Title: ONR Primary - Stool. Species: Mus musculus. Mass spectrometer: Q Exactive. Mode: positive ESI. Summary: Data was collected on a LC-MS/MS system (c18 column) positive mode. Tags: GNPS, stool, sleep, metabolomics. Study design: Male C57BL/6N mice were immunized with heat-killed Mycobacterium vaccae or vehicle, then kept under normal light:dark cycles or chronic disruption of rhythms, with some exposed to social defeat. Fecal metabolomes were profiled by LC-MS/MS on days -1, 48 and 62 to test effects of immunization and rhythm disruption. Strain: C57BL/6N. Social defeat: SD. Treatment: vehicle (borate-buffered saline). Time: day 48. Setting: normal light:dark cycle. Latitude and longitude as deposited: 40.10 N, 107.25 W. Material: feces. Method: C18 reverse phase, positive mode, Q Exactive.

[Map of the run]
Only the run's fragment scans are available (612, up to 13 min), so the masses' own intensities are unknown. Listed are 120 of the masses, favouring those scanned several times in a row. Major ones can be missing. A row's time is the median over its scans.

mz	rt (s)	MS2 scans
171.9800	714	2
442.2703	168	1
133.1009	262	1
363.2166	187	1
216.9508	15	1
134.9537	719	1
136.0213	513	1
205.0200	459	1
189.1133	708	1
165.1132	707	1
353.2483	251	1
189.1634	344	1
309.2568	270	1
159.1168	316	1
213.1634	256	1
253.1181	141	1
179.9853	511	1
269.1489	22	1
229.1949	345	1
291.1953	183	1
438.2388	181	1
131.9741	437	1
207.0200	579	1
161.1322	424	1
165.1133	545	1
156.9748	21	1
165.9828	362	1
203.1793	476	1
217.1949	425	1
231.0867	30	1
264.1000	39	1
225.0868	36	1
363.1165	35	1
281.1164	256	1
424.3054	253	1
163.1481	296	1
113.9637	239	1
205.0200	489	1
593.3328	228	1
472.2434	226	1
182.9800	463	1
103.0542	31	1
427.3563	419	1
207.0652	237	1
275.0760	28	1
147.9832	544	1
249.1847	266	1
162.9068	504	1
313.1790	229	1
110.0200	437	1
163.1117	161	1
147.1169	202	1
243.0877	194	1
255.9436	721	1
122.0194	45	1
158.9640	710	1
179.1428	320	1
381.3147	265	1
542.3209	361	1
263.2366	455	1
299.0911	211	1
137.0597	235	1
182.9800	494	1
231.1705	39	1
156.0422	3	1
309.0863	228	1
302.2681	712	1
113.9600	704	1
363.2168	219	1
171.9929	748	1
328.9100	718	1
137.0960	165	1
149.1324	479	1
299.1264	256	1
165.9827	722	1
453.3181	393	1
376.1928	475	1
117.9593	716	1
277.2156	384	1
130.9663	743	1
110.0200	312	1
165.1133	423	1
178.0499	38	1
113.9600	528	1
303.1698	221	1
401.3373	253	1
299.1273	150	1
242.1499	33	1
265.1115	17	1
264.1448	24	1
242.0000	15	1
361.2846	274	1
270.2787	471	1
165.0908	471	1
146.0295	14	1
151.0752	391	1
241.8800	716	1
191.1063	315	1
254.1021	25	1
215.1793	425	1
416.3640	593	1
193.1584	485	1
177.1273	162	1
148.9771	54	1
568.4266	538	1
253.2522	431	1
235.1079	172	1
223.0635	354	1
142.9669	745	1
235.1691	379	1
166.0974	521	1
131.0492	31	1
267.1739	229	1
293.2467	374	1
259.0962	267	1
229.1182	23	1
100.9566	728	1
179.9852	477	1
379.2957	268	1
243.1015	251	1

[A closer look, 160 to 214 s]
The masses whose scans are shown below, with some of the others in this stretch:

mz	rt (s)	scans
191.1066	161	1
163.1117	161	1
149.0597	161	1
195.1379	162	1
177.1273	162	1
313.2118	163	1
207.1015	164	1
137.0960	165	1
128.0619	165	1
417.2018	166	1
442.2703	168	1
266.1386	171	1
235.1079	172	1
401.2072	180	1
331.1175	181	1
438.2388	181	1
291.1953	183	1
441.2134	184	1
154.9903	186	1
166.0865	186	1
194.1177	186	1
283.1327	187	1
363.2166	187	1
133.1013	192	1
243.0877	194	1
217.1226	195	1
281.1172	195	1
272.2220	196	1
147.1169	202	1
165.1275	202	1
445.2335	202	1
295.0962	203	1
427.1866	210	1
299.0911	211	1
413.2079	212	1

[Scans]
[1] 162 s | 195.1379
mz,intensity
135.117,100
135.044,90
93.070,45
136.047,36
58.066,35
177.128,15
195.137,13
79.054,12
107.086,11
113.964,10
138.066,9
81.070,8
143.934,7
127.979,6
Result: Ion C12H19O2+, likely [M+H]+ of C12H18O2; structure open. (p = 0.78).
Candidates, with the chance of each: C=C(C)C1CC=C(C)C(OC(C)=O)C1 as [M+H]+ (34%) | cucurbic acid, CCC=CCC1C(O)CCC1CC(=O)O as [M+H-H2O]+ (4%) | other (62%)
Fragment ions: 195.137 C12H19O2+ precursor | 177.128 C12H17O+ | 135.117 C10H15+ | 107.086 C8H11+ | 93.070 C7H9+ | 81.070 C6H9+ | 79.054 C6H7+

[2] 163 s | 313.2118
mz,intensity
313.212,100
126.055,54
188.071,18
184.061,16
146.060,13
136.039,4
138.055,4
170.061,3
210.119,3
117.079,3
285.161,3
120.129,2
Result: Fragments with one fitting formula: 138.055 C7H8NO2+, 126.055 C6H8NO2+.

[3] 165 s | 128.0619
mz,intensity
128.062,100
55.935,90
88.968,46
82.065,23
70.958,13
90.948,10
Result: Likely inorganic or metal-containing ion. A better scan would help confirm this. (p = 0.78)

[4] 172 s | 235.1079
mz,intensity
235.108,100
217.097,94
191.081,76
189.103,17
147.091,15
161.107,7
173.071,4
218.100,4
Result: Tentatively 4-(2-hydroxyethyl)-6,7-dimethyl-1H-quinoxaline-2,3-dione, Cc1cc2[nH]c(=O)c(=O)n(CCO)c2cc1C (C12H14N2O3, [M+H]+). (p = 0.56).
Candidates for C12H14N2O3 [M+H]+, with the chance of each: 4-(2-hydroxyethyl)-6,7-dimethyl-1H-quinoxaline-2,3-dione, Cc1cc2[nH]c(=O)c(=O)n(CCO)c2cc1C (56%) | other (44%)
Fragment ions: 235.108 C12H15N2O3+ precursor | 217.097 C12H13N2O2+ | 191.081 C10H11N2O2+ | 189.103 C11H13N2O+ | 173.071 C10H9N2O+ | 161.107 C10H13N2+ | 147.091 C9H11N2+

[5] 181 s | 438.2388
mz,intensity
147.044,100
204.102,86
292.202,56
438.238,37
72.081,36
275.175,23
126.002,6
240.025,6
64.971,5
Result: Tentatively Dicoumaroyl Spermidine, O=C(C=Cc1ccc(O)cc1)NCCCCNCCCNC(=O)C=Cc1ccc(O)cc1 (C25H31N3O4, [M+H]+). (p = 0.51).
Candidates for C25H31N3O4 [M+H]+, with the chance of each: Dicoumaroyl Spermidine, O=C(C=Cc1ccc(O)cc1)NCCCCNCCCNC(=O)C=Cc1ccc(O)cc1 (51%) | O=C1CC(c2ccc(O)cc2)NCCCN(C(=O)C=Cc2ccc(O)cc2)CCCCN1 (9%) | O=C1CC(c2ccc(O)cc2)NCCCCN(C(=O)C=Cc2ccc(O)cc2)CCCN1 (in silico) (3%) | other (37%)
Fragment ions: 438.238 C25H32N3O4+ precursor | 292.202 C16H26N3O2+ | 275.175 C16H23N2O2+ | 204.102 C12H14NO2+ | 147.044 C9H7O2+ | 72.081 C4H10N+

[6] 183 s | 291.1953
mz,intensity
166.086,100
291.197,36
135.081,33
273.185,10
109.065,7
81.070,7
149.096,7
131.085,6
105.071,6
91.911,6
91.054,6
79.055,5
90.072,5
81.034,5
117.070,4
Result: Ion formula probably C18H27O3+. Some main peaks are unassigned, so the spectrum may be mixed.

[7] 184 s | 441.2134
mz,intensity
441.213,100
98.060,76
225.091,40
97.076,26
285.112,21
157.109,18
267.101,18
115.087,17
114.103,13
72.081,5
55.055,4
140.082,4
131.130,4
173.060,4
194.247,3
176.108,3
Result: Ion C23H29N4O5+, likely [M+H]+ of C23H28N4O5; structure open. (p = 0.75).
Candidates for C23H28N4O5 [M+H]+, with the chance of each: N=C(N)NCCCCNC(=O)C1c2cc(CCC(=O)O)ccc2OC1c1ccc(O)cc1 (in silico) (13%) | N=C(N)NCCCCNC(=O)C1C(c2ccc(O)cc2)C(C(=O)O)C1c1ccc(O)cc1 (in silico) (3%) | other (84%)
Fragment ions: 441.213 C23H29N4O5+ precursor | 285.112 C17H17O4+ | 267.101 C17H15O3+ | 225.091 C15H13O2+ | 176.108 C11H14NO+ | 173.060 C11H9O2+ | 157.109 C6H13N4O+ | 140.082 C6H10N3O+ | 115.087 C5H11N2O+ | 114.103 C5H12N3+ | 98.060 C5H8NO+ | 97.076 C5H9N2+ | 72.081 C4H10N+ | 55.055 C4H7+

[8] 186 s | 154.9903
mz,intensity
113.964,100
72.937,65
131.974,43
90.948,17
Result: Likely inorganic or metal-containing ion. (p = 0.80)

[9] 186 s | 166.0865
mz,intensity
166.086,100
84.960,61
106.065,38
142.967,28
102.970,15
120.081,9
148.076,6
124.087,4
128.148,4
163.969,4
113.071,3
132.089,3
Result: Ion formula C9H12NO2+; adduct and structure open. A better scan would help confirm this.

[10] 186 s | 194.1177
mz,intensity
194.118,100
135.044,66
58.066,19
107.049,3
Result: Tentatively (4-carboxyphenyl)methyl-trimethylazanium, C[N+](C)(C)Cc1ccc(C(=O)O)cc1 (C11H16NO2, [M]+). (p = 0.58).
Candidates for C11H16NO2 [M]+, with the chance of each: (4-carboxyphenyl)methyl-trimethylazanium, C[N+](C)(C)Cc1ccc(C(=O)O)cc1 (58%) | (3-carboxyphenyl)methyl-trimethylazanium, C[N+](C)(C)Cc1cccc(C(=O)O)c1 (6%) | other (36%)
Fragment ions: 194.118 C11H16NO2+ precursor | 135.044 C8H7O2+ | 107.049 C7H7O+ | 58.066 C3H8N+

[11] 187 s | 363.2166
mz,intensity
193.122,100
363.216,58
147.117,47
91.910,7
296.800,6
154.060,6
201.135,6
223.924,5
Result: Ion formula probably C21H31O5+. (p = 0.68).
Fragment ions: 363.216 C21H31O5+ precursor | 193.122 C12H17O2+ | 147.117 C11H15+

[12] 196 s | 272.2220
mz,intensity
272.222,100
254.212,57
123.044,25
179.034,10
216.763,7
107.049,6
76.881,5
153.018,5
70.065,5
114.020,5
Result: Tentatively COC(=O)CCCCCCCC1CCC(O)C(C)N1 (C15H29NO3, [M+H]+). (p = 0.65).
Candidates for C15H29NO3 [M+H]+, with the chance of each: COC(=O)CCCCCCCC1CCC(O)C(C)N1 (65%) | COC1CCC(CCC2NC(C)CCC2O)CC1O (3%) | other (32%)
Fragment ions: 272.222 C15H30NO3+ precursor | 254.212 C15H28NO2+ | 123.044 C7H7O2+ | 107.049 C7H7O+ | 70.065 C4H8N+

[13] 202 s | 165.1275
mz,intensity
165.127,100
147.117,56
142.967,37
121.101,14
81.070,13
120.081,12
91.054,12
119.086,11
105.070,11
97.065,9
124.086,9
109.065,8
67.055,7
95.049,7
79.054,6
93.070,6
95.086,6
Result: Neutral losses: H2O to 147.117, C2H6O to 119.086, C4H8 to 109.065, C5H8 to 97.065. Fragments with one fitting formula: 147.117 C11H15+, 124.086 C6H10N3+, 121.101 C9H13+, 120.081 C8H10N+, 119.086 C9H11+, 109.065 C7H9O+, 105.070 C8H9+, 97.065 C6H9O+, 95.086 C7H11+, 95.049 C6H7O+, 93.070 C7H9+, 91.054 C7H7+, 81.070 C6H9+, 79.054 C6H7+, 67.055 C5H7+.

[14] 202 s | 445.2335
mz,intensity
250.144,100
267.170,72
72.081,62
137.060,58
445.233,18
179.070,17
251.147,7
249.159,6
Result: Tentatively JBIR-94, COc1cc(CCC(=O)NCCCCNC(=O)CCc2ccc(O)c(OC)c2)ccc1O (C24H32N2O6, [M+H]+). (p = 0.70).
Candidates for C24H32N2O6 [M+H]+, with the chance of each: JBIR-94, COc1cc(CCC(=O)NCCCCNC(=O)CCc2ccc(O)c(OC)c2)ccc1O (70%) | other (30%)
Fragment ions: 445.233 C24H33N2O6+ precursor | 267.170 C14H23N2O3+ | 250.144 C14H20NO3+ | 249.159 C14H21N2O2+ | 179.070 C10H11O3+ | 137.060 C8H9O2+ | 72.081 C4H10N+

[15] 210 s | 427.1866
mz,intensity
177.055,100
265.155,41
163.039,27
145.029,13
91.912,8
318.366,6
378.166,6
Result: Ion C23H27N2O6+, likely [M+H]+ of C23H26N2O6; structure open. (p = 0.97).
Candidates for C23H26N2O6 [M+H]+, with the chance of each: COc1cc(C=CC(=O)NCCCCNC(=O)C=Cc2ccc(O)c(O)c2)ccc1O (in silico) (20%) | other (80%)
Fragment ions: 265.155 C14H21N2O3+ | 177.055 C10H9O3+ | 163.039 C9H7O3+ | 145.029 C9H5O2+

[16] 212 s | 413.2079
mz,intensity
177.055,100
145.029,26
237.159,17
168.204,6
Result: Ion C23H29N2O5+, likely [M+H]+ of C23H28N2O5; structure open. (p = 0.81). Class: Cinnamic acids and derivatives. A better scan would help confirm this.
Candidates for C23H28N2O5 [M+H]+, with the chance of each: COc1cc(C=CC(=O)NCCCCNC(=O)CCc2ccc(O)cc2)ccc1O (in silico) (13%) | COc1cc(C=CC(=O)N(CCCCN)C(=O)CCc2ccc(O)cc2)ccc1O (in silico) (3%) | other (84%)
Fragment ions: 237.159 C13H21N2O2+ | 177.055 C10H9O3+ | 145.029 C9H5O2+

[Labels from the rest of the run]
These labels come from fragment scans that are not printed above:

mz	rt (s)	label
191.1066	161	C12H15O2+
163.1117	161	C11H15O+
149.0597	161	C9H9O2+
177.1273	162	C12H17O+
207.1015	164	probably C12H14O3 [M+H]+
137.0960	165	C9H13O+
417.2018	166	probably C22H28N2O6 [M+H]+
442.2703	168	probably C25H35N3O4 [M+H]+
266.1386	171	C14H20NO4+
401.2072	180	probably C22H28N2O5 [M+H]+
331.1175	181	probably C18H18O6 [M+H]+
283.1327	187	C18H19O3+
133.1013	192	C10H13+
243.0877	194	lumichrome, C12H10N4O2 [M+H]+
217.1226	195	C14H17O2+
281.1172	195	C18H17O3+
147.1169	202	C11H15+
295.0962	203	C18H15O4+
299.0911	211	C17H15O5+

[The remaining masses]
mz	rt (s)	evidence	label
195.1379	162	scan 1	probably C12H18O2 [M+H]+
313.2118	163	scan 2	unassigned
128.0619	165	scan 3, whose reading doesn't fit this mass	unassigned
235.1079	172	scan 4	tentatively 4-(2-hydroxyethyl)-6,7-dimethyl-1H-quinoxaline-2,3-dione, C12H14N2O3 [M+H]+
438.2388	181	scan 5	tentatively Dicoumaroyl Spermidine, C25H31N3O4 [M+H]+
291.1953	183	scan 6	tentatively C18H27O3+ (the spectrum may be mixed)
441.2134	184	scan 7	probably C23H28N4O5 [M+H]+
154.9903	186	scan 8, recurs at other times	probably an inorganic or metal-containing ion (perhaps background, or a peak's tail)
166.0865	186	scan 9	probably C9H12NO2+
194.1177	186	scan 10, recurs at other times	tentatively (4-carboxyphenyl)methyl-trimethylazanium, C11H16NO2 [M]+, usually a lab contaminant (perhaps background, or a peak's tail)
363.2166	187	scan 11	tentatively C21H31O5+
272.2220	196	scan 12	tentatively COC(=O)CCCCCCCC1CCC(O)C(C)N1, C15H29NO3 [M+H]+
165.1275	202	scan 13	unassigned
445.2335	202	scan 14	tentatively JBIR-94, C24H32N2O6 [M+H]+
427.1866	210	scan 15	probably C23H26N2O6 [M+H]+
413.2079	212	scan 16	probably C23H28N2O5 [M+H]+